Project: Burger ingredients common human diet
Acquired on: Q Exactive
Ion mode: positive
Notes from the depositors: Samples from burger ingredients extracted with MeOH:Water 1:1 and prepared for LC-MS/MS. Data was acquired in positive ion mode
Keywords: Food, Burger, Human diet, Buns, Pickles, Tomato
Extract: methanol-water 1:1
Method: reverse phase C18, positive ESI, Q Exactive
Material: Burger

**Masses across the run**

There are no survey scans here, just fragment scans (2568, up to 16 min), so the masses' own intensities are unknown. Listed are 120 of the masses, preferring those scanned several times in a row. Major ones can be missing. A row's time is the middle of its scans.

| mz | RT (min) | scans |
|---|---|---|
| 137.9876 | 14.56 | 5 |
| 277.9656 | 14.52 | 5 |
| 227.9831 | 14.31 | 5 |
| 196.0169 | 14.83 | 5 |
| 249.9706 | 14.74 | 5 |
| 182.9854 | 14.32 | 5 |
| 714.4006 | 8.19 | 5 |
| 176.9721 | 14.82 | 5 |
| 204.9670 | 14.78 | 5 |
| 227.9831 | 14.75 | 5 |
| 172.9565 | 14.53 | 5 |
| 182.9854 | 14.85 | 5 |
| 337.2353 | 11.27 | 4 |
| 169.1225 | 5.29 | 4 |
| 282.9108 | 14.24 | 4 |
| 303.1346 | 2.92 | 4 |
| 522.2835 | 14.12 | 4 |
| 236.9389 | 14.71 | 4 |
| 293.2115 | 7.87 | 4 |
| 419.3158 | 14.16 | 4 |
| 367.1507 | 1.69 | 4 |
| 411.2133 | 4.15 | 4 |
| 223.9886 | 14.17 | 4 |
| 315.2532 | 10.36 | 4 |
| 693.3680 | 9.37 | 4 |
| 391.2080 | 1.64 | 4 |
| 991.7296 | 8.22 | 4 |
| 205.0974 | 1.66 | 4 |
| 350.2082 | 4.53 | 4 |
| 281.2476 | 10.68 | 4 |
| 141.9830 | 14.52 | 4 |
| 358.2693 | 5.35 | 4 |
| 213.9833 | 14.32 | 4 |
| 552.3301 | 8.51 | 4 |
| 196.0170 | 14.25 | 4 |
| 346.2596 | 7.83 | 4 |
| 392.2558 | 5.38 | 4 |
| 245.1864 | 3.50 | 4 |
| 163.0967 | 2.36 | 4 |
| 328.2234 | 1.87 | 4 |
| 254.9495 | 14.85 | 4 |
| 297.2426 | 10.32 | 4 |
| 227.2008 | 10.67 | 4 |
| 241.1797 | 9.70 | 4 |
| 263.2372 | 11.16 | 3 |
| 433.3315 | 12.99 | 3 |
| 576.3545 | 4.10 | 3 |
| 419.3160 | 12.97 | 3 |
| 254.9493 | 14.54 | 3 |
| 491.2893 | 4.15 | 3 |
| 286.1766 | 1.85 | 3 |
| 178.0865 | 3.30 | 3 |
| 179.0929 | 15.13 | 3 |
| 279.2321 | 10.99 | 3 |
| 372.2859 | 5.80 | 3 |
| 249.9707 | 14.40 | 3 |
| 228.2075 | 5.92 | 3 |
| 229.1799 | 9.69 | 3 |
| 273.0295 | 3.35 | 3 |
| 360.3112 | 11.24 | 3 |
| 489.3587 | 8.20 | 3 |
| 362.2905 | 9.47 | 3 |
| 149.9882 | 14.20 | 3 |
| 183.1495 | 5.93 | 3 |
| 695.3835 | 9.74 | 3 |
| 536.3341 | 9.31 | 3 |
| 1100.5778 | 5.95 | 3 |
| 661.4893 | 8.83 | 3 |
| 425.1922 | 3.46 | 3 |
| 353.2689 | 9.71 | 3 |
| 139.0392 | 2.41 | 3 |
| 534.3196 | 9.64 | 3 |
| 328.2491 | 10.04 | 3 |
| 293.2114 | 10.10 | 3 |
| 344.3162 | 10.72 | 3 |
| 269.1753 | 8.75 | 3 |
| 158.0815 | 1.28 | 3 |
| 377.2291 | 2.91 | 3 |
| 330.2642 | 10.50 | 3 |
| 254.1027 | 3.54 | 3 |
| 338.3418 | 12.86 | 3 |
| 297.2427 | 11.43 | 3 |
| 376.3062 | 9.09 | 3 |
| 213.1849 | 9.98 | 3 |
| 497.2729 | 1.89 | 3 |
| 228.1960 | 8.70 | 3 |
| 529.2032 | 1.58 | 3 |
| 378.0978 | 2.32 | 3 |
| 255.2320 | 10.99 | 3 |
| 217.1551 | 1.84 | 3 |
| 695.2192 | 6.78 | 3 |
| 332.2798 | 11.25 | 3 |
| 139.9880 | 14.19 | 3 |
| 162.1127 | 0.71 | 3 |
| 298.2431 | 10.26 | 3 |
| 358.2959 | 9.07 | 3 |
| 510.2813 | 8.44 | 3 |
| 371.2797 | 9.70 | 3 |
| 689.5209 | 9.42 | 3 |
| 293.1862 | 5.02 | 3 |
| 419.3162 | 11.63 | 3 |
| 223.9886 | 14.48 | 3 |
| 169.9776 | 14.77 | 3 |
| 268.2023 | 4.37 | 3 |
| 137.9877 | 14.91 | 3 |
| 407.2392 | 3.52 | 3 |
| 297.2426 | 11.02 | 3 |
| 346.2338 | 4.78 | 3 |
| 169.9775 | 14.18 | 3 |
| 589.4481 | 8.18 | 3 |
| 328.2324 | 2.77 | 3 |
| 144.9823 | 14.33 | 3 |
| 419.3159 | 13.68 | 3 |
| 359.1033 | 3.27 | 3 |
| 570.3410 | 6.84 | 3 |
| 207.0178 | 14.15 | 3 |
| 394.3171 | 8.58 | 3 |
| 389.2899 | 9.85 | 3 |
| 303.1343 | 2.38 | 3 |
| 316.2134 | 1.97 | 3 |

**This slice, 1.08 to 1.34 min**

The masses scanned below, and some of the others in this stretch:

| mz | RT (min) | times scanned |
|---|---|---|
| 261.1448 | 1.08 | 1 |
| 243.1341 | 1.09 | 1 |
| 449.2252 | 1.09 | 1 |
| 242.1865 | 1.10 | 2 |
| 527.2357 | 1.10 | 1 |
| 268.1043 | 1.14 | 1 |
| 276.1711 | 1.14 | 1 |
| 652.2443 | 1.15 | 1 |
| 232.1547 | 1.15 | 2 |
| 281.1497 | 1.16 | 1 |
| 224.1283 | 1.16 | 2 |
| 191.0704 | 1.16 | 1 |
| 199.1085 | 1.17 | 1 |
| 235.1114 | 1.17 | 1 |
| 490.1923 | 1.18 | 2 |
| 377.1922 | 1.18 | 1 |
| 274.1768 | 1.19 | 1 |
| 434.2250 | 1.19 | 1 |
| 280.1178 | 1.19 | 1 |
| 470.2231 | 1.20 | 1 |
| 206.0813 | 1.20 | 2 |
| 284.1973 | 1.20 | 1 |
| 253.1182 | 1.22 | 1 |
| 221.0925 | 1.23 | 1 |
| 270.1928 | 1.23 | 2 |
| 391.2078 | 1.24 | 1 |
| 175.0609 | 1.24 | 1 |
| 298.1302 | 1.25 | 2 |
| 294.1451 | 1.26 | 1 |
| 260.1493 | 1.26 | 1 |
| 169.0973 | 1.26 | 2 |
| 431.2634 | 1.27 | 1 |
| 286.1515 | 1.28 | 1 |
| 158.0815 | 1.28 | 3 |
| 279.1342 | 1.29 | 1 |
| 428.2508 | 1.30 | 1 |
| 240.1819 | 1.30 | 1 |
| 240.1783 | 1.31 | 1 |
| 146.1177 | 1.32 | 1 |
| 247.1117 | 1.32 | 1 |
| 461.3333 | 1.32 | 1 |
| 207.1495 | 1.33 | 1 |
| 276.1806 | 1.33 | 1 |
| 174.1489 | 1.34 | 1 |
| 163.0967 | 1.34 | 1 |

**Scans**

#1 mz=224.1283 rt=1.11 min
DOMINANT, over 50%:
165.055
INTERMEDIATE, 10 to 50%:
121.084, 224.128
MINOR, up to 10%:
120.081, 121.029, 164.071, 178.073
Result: Likely formula C12H18NO3 ([M]+, ion C12H18NO3+). Likely class: Benzene and substituted derivatives.

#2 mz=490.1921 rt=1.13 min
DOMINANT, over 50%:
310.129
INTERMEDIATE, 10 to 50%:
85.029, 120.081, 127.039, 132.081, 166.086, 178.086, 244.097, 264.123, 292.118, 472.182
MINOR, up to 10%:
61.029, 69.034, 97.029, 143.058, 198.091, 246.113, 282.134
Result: Peaks explained: 310.129 C15H20NO6+, 292.118 C15H18NO5+, 264.123 C14H18NO4+, 166.086 C9H12NO2+, 132.081 C9H10N+, 120.081 C8H10N+. Ion formula C21H32NO12+; adduct and structure open. Likely class: Carboxylic acids and derivatives.

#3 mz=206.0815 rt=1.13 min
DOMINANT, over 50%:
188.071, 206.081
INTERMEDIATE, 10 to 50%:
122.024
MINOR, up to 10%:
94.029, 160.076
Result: Fragment formulas: 188.071 C11H10NO2+, 122.024 C6H4NO2+. Likely formula C11H11NO3 ([M+H]+, ion C11H12NO3+).
Ranked candidates for C11H11NO3 [M+H]+:
C#CCCC(=O)Nc1c(O)cccc1O (in silico): 14%
3-[(4-hydroxyanilino)methylidene]oxolan-2-one, O=C1OCCC1=CNc1ccc(O)cc1: 5%
not listed: 81%

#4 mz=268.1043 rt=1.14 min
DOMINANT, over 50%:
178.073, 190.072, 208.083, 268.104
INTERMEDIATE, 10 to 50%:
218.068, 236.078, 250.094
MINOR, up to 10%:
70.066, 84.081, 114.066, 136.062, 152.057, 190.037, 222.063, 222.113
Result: Fragment formulas: 250.094 C10H12N5O3+, 236.078 C9H10N5O3+, 218.068 C9H8N5O2+, 208.083 C8H10N5O2+, 190.072 C8H8N5O+, 178.073 C7H8N5O+. Likely formula C10H13N5O4 ([M+H]+, ion C10H14N5O4+).

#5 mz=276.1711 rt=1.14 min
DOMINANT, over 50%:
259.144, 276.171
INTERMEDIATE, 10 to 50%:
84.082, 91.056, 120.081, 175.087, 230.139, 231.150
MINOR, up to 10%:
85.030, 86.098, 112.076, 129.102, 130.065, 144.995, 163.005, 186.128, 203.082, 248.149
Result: Assigned product ions: 259.144 C15H19N2O2+, 175.087 C10H11N2O+. Ion formula C15H22N3O2+; adduct and structure open. Likely class: Carboxylic acids and derivatives.
Ranked candidates for C15H21N3O2 [M+H]+:
3-(4-aminobutyl)-6-benzylpiperazine-2,5-dione, NCCCCC1NC(=O)C(Cc2ccccc2)NC1=O: 41%
not listed: 59%

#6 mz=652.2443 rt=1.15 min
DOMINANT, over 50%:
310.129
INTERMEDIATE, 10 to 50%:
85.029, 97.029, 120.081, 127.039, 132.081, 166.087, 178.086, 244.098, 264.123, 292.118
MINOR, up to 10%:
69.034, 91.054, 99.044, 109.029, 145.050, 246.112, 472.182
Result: Assigned ions: 310.129 C15H20NO6+, 292.118 C15H18NO5+, 166.087 C9H12NO2+, 85.029 C4H5O2+. Likely formula C27H41NO17 ([M+H]+, ion C27H42NO17+).

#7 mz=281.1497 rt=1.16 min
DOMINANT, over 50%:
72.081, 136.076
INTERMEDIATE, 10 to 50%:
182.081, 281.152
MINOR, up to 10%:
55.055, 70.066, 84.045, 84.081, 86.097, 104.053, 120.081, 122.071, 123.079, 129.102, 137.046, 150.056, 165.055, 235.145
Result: Level 3: C14H20N2O4 | [M+H]+ | Val-Tyr or isomer | CC(C)C(N)C(=O)NC(Cc1ccc(O)cc1)C(=O)O. Compound class: Carboxylic acids and derivatives.

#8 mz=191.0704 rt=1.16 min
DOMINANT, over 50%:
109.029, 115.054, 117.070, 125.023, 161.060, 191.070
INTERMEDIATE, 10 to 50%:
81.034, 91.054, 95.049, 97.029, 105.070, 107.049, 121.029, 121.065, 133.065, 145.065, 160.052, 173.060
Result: Fragment formulas: 115.054 C9H7+, 109.029 C6H5O2+. Ion formula C11H11O3+; adduct and structure open.

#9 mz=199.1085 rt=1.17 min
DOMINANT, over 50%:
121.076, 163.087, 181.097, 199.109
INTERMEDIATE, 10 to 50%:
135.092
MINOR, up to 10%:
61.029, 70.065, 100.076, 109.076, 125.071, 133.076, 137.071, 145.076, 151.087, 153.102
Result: Peaks explained: 181.097 C9H13N2O2+, 163.087 C9H11N2O+. Likely formula C9H14N2O3 ([M+H]+, ion C9H15N2O3+). Likely class: Diazines.
Ranked candidates for C9H14N2O3 [M+H]+:
2-Methyl-3-(2',3',4'-trihydroxybutyl)pyrazine, Cc1nccnc1CC(O)C(O)CO: 26%
4-(6-methylpyrazin-2-yl)butane-1,2,3-triol, Cc1cncc(CC(O)C(O)CO)n1: 22%
not listed: 52%

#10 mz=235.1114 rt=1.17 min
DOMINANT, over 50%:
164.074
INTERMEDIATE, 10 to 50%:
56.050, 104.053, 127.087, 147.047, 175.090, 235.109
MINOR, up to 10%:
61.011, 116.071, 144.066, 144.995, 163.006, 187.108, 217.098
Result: Fragments: 164.074 C6H14NO2S+, 147.047 C6H11O2S+, 104.053 C4H10NS+. Likely formula C9H18N2O3S ([M+H]+, ion C9H19N2O3S+). Likely class: Carboxylic acids and derivatives.
Ranked candidates for C9H18N2O3S [M+H]+:
COC(=O)C(CCSC)NC(=O)C(C)N (in silico): 12%
not listed: 88%

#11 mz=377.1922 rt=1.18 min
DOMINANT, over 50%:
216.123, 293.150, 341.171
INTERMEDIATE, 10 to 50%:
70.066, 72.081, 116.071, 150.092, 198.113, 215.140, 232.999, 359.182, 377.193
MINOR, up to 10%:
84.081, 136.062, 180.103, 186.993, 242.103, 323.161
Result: Peaks explained: 359.182 C16H27N2O7+, 341.171 C16H25N2O6+, 293.150 C15H21N2O4+, 216.123 C10H18NO4+, 215.140 C10H19N2O3+, 116.071 C5H10NO2+. Likely formula C16H28N2O8 ([M+H]+, ion C16H29N2O8+). Likely class: Carboxylic acids and derivatives.
Ranked candidates for C16H28N2O8 [M+H]+:
CC(C)C(NCC(=O)C(O)C(O)C(O)CO)C(=O)N1CCCC1C(=O)O (in silico): 9%
CC(C)C(NCC1(O)OC(CO)C(O)C1O)C(=O)N1CCCC1C(=O)O (in silico): 5%
not listed: 86%

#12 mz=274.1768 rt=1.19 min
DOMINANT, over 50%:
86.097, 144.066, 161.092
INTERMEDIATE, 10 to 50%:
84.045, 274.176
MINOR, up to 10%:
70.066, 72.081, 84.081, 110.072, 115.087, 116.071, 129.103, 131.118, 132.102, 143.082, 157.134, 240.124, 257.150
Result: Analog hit: isoleucyl-lysine | CCC(C)C(N)C(=O)NC(CCCCN)C(=O)O | [M+H]+ | delta +13.9793 | +O -H2. So [M+H]+ of C12H23N3O4. The link is tentative.

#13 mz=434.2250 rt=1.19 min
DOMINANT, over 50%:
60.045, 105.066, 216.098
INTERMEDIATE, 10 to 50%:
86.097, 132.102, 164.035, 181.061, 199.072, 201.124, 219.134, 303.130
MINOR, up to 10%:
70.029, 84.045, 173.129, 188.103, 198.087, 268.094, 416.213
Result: Fragments: 216.098 C8H14N3O4+, 105.066 C3H9N2O2+. Likely formula C17H31N5O8 ([M+H]+, ion C17H32N5O8+). Likely class: Polypeptides.
Ranked candidates for C17H31N5O8 [M+H]+:
CC(C)CC(NC(=O)C(CO)NC(=O)C(CCC(N)=O)NC(=O)C(N)CO)C(=O)O (in silico): 15%
CCC(C)C(NC(=O)C(CO)NC(=O)C(CCC(N)=O)NC(=O)C(N)CO)C(=O)O (in silico): 4%
not listed: 81%

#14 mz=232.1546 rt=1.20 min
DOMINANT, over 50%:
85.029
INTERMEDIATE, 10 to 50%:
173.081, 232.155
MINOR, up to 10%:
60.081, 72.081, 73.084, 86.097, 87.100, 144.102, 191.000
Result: CAR 4:0, C11H22NO4, [M]+ (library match). Compound class: acylcarnitine.

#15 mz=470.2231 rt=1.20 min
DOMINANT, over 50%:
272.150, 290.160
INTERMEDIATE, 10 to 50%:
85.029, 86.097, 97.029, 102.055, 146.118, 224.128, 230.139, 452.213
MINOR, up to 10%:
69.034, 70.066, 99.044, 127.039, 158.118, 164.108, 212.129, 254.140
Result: Peaks explained: 290.160 C13H24NO6+, 272.150 C13H22NO5+. Ion formula C19H36NO12+; adduct and structure open.

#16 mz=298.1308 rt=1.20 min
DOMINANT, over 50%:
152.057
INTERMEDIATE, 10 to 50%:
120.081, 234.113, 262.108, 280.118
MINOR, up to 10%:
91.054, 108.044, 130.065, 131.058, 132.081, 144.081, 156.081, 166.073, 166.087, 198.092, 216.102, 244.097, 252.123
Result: Fragments with one fitting formula: 156.081 C11H10N+, 132.081 C9H10N+, 130.065 C9H8N+, 120.081 C8H10N+, 91.054 C7H7+. Commonly read as 120.081 (phenylalanine immonium), though other structures fit.

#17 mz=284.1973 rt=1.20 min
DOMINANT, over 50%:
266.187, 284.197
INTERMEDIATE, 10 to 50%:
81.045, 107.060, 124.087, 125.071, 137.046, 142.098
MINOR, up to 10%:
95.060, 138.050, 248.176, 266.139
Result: Fragments: 266.187 C14H24N3O2+, 142.098 C6H12N3O+, 125.071 C6H9N2O+. Likely formula C14H25N3O3 ([M+H]+, ion C14H26N3O3+).
Ranked candidates for C14H25N3O3 [M+H]+:
CCCCCC(O)CC(=O)NC(CO)Cc1cnc[nH]1 (in silico): 7%
CCC(O)CCCCC(=O)NC(CO)Cc1cnc[nH]1 (in silico): 3%
O=C(CCCCCCCO)NC(CO)Cc1cnc[nH]1 (in silico): 3%
not listed: 87%

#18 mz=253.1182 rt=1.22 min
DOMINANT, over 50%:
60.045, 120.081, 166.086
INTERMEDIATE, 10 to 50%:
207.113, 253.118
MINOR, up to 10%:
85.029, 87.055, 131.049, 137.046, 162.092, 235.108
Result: Losses: C3H5NO2 (a serine residue) to 166.086. Characteristic ions: 120.081 phenylalanine immonium. Level 3: C12H16N2O4 | [M+H]+ | Ser-phe or isomer | NC(CO)C(=O)NC(Cc1ccccc1)C(=O)O. Class: Organic acids and derivatives > Carboxylic acids and derivatives.

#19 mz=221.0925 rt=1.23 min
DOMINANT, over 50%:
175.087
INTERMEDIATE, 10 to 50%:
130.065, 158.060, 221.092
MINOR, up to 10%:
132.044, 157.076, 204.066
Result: Assigned product ions: 175.087 C10H11N2O+, 158.060 C10H8NO+. Ion formula C11H13N2O3+; adduct and structure open. Likely class: Indoles and derivatives.

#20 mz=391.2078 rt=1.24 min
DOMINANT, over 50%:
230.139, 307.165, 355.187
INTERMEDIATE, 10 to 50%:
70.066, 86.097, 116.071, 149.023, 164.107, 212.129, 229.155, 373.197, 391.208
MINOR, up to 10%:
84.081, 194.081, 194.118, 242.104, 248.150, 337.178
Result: Fragments: 355.187 C17H27N2O6+, 307.165 C16H23N2O4+. Likely formula C17H30N2O8 ([M+H]+, ion C17H31N2O8+). Likely class: Carboxylic acids and derivatives.
Ranked candidates for C17H30N2O8 [M+H]+:
CC(C)CC(NCC(=O)C(O)C(O)C(O)CO)C(=O)N1CCCC1C(=O)O (in silico): 15%
not listed: 85%

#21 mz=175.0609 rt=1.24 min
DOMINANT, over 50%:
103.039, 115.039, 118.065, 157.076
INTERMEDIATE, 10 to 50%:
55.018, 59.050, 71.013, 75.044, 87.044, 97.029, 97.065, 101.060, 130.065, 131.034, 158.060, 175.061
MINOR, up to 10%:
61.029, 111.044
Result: Fragments: 115.039 C5H7O3+, 103.039 C4H7O3+, 75.044 C3H7O2+, 71.013 C3H3O2+. Best ion formula, uncertain: C7H11O5+.

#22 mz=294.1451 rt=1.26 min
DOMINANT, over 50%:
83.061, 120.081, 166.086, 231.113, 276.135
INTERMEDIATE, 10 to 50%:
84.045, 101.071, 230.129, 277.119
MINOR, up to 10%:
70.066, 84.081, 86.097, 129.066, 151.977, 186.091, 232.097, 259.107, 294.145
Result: Tentatively Gln-Phe, NC(=O)CCC(N)C(=O)NC(Cc1ccccc1)C(=O)O or a related isomer (C14H19N3O4, [M+H]+). Likely class: Carboxylic acids and derivatives.

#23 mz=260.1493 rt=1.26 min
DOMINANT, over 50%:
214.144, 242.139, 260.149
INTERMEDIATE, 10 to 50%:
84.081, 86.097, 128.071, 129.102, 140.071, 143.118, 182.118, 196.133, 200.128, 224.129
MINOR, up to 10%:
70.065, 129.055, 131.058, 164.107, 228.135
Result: Assigned product ions: 242.139 C12H20NO4+, 214.144 C11H20NO3+, 140.071 C7H10NO2+. Likely formula C12H21NO5 ([M+H]+, ion C12H22NO5+). Likely class: Carboxylic acids and derivatives.

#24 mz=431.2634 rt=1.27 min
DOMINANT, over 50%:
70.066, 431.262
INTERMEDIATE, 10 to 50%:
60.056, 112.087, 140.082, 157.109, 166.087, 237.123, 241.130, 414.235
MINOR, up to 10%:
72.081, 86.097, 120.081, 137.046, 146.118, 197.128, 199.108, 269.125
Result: Assigned ions: 241.130 C10H17N4O3+, 166.087 C9H12NO2+, 70.066 C4H8N+. Likely formula C18H34N6O6 ([M+H]+, ion C18H35N6O6+). Likely class: Polypeptides.

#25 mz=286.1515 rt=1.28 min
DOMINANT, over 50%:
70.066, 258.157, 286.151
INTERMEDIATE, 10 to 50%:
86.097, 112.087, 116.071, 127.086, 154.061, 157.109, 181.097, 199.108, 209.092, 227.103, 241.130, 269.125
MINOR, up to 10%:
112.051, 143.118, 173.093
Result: Assigned product ions: 258.157 C10H20N5O3+, 116.071 C5H10NO2+, 70.066 C4H8N+. Likely formula C11H19N5O4 ([M+H]+, ion C11H20N5O4+). Likely class: Carboxylic acids and derivatives.
Ranked candidates for C11H19N5O4 [M+H]+:
cyclo(L-arginyl-glutamyl), N=C(N)NCCCC1NC(=O)C(CCC(=O)O)NC1=O: 41%
NC(N)=NCCCC(N)C(=O)OC(=O)C1CCC(=O)N1: 3%
CC1OC(=O)C(CCCNC(=N)N)NC(=O)CNC1=O (in silico): 3%
not listed: 53%

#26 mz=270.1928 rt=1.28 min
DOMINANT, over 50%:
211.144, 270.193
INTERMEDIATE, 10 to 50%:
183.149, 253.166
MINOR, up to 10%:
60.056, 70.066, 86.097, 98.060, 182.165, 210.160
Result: Fragments: 253.166 C12H21N4O2+, 211.144 C11H19N2O2+, 183.149 C10H19N2O+, 98.060 C5H8NO+. Likely formula C12H23N5O2 ([M+H]+, ion C12H24N5O2+). Likely class: Carboxylic acids and derivatives.
Ranked candidates for C12H23N5O2 [M+H]+:
cyclo(L-Leu-Arg), CC(C)CC1NC(=O)C(CCCNC(=N)N)NC1=O: 44%
CCC(C)C1NC(=O)C(CCCNC(=N)N)NC1=O (in silico): 7%
not listed: 49%

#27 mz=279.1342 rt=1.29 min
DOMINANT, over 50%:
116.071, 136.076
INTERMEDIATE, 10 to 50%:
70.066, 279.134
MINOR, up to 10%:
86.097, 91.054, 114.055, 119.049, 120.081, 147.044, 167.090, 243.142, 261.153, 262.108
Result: Characteristic ions: 136.076 tyrosine immonium, 70.066 pyrrolinium (proline/pyrrolidine immonium). [M+H]+, C14H18N2O4, NC(Cc1ccc(O)cc1)C(=O)N1CCCC1C(=O)O, tyrosyl-proline [level 2]. (Carboxylic acids and derivatives)

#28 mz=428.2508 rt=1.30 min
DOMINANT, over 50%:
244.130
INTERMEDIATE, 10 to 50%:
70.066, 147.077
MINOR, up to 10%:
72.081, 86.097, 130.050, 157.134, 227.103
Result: Assigned product ions: 244.130 C10H18N3O4+, 70.066 C4H8N+. Likely formula C19H33N5O6 ([M+H]+, ion C19H34N5O6+). Likely class: Polypeptides.
Ranked candidates for C19H33N5O6 [M+H]+:
CCC(C)C(NC(=O)C(C)N)C(=O)N1CCCC1C(=O)NC(CCC(N)=O)C(=O)O (in silico): 10%
CC(C)CC(NC(=O)C(C)N)C(=O)N1CCCC1C(=O)NC(CCC(N)=O)C(=O)O (in silico): 7%
not listed: 83%

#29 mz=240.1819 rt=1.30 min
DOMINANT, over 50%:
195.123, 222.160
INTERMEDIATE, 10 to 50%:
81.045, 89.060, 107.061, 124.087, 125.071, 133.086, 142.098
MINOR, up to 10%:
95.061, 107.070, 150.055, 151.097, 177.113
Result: Best ion formula, uncertain: C10H26NO5+. This scan alone may not settle the call.

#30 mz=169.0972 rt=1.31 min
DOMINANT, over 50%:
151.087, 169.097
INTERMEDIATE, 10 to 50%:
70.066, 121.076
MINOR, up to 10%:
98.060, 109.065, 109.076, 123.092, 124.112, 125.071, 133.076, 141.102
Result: Fragments: 151.087 C8H11N2O+, 121.076 C7H9N2+, 70.066 C4H8N+. [M+H]+ of C8H12N2O2; best candidate, uncertain: Cyclo(-Ala-Pro), CC1N=C(O)C2CCCN2C1=O.
Ranked candidates for C8H12N2O2 [M+H]+:
Cyclo(-Ala-Pro), CC1N=C(O)C2CCCN2C1=O: 53%
N-ethenyl-N-[2-[ethenyl(formyl)amino]ethyl]formamide, C=CN(C=O)CCN(C=C)C=O: 3%
3-[2-[[(Z)-3-oxoprop-1-enyl]amino]ethylamino]prop-2-enal, O=CC=CNCCNC=CC=O: 3%
not listed: 41%

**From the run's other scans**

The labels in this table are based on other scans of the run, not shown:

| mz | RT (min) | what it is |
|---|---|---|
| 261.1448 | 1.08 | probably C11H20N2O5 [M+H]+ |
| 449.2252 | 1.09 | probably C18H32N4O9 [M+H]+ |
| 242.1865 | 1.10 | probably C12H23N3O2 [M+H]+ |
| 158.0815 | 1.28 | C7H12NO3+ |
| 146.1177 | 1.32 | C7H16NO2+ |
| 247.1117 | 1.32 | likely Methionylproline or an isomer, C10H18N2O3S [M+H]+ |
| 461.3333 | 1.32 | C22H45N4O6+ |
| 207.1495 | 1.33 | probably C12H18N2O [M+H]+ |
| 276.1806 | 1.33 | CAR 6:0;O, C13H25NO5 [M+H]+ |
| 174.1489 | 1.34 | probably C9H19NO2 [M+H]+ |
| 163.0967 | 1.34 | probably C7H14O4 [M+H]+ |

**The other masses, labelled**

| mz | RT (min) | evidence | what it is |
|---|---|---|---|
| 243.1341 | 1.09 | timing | probably [M+H-H2O]+ of the molecule that gives 261.1448 (C11H20N2O5) |
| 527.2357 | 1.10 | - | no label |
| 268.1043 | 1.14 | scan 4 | probably C10H13N5O4 [M+H]+ |
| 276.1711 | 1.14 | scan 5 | C15H22N3O2+ |
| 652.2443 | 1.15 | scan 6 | probably C27H41NO17 [M+H]+ |
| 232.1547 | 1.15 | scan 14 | putatively CAR 4:0, C11H22NO4 [M]+ |
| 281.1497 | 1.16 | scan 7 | tentatively Val-Tyr or an isomer, C14H20N2O4 [M+H]+ |
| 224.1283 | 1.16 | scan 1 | probably C12H18NO3 [M]+ |
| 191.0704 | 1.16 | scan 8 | C11H11O3+ |
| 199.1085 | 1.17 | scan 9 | probably C9H14N2O3 [M+H]+ |
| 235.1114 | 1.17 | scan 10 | probably C9H18N2O3S [M+H]+ |
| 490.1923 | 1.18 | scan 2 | C21H32NO12+ |
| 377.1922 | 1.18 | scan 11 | probably C16H28N2O8 [M+H]+ |
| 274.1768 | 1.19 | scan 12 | probably C12H23N3O4 [M+H]+ |
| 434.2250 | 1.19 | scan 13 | probably C17H31N5O8 [M+H]+ |
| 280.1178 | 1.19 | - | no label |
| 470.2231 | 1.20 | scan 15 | C19H36NO12+ |
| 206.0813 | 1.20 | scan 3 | probably C11H11NO3 [M+H]+ |
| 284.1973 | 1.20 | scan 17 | probably C14H25N3O3 [M+H]+ |
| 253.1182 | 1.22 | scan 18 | tentatively Ser-phe or an isomer, C12H16N2O4 [M+H]+ |
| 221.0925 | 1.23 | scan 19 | C11H13N2O3+ |
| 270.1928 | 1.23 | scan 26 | probably C12H23N5O2 [M+H]+ |
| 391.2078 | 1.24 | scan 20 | probably C17H30N2O8 [M+H]+ |
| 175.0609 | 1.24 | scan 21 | tentatively C7H11O5+ |
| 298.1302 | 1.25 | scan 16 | no label |
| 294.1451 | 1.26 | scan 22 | tentatively Gln-Phe or an isomer, C14H19N3O4 [M+H]+ |
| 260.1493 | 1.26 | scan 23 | probably C12H21NO5 [M+H]+ |
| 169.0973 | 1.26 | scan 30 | tentatively Cyclo(-Ala-Pro), C8H12N2O2 [M+H]+ |
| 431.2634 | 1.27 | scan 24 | probably C18H34N6O6 [M+H]+ |
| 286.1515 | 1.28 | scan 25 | probably C11H19N5O4 [M+H]+ |
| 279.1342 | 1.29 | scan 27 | putatively tyrosyl-proline, C14H18N2O4 [M+H]+ |
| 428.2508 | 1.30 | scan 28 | probably C19H33N5O6 [M+H]+ |
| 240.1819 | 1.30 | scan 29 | tentatively C10H26NO5+ |
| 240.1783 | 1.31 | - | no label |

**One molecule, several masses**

- At 1.08 min, 2 masses probably come from one molecule, C11H20N2O5: 261.1448 [M+H]+ and 243.1341 [M+H-H2O]+.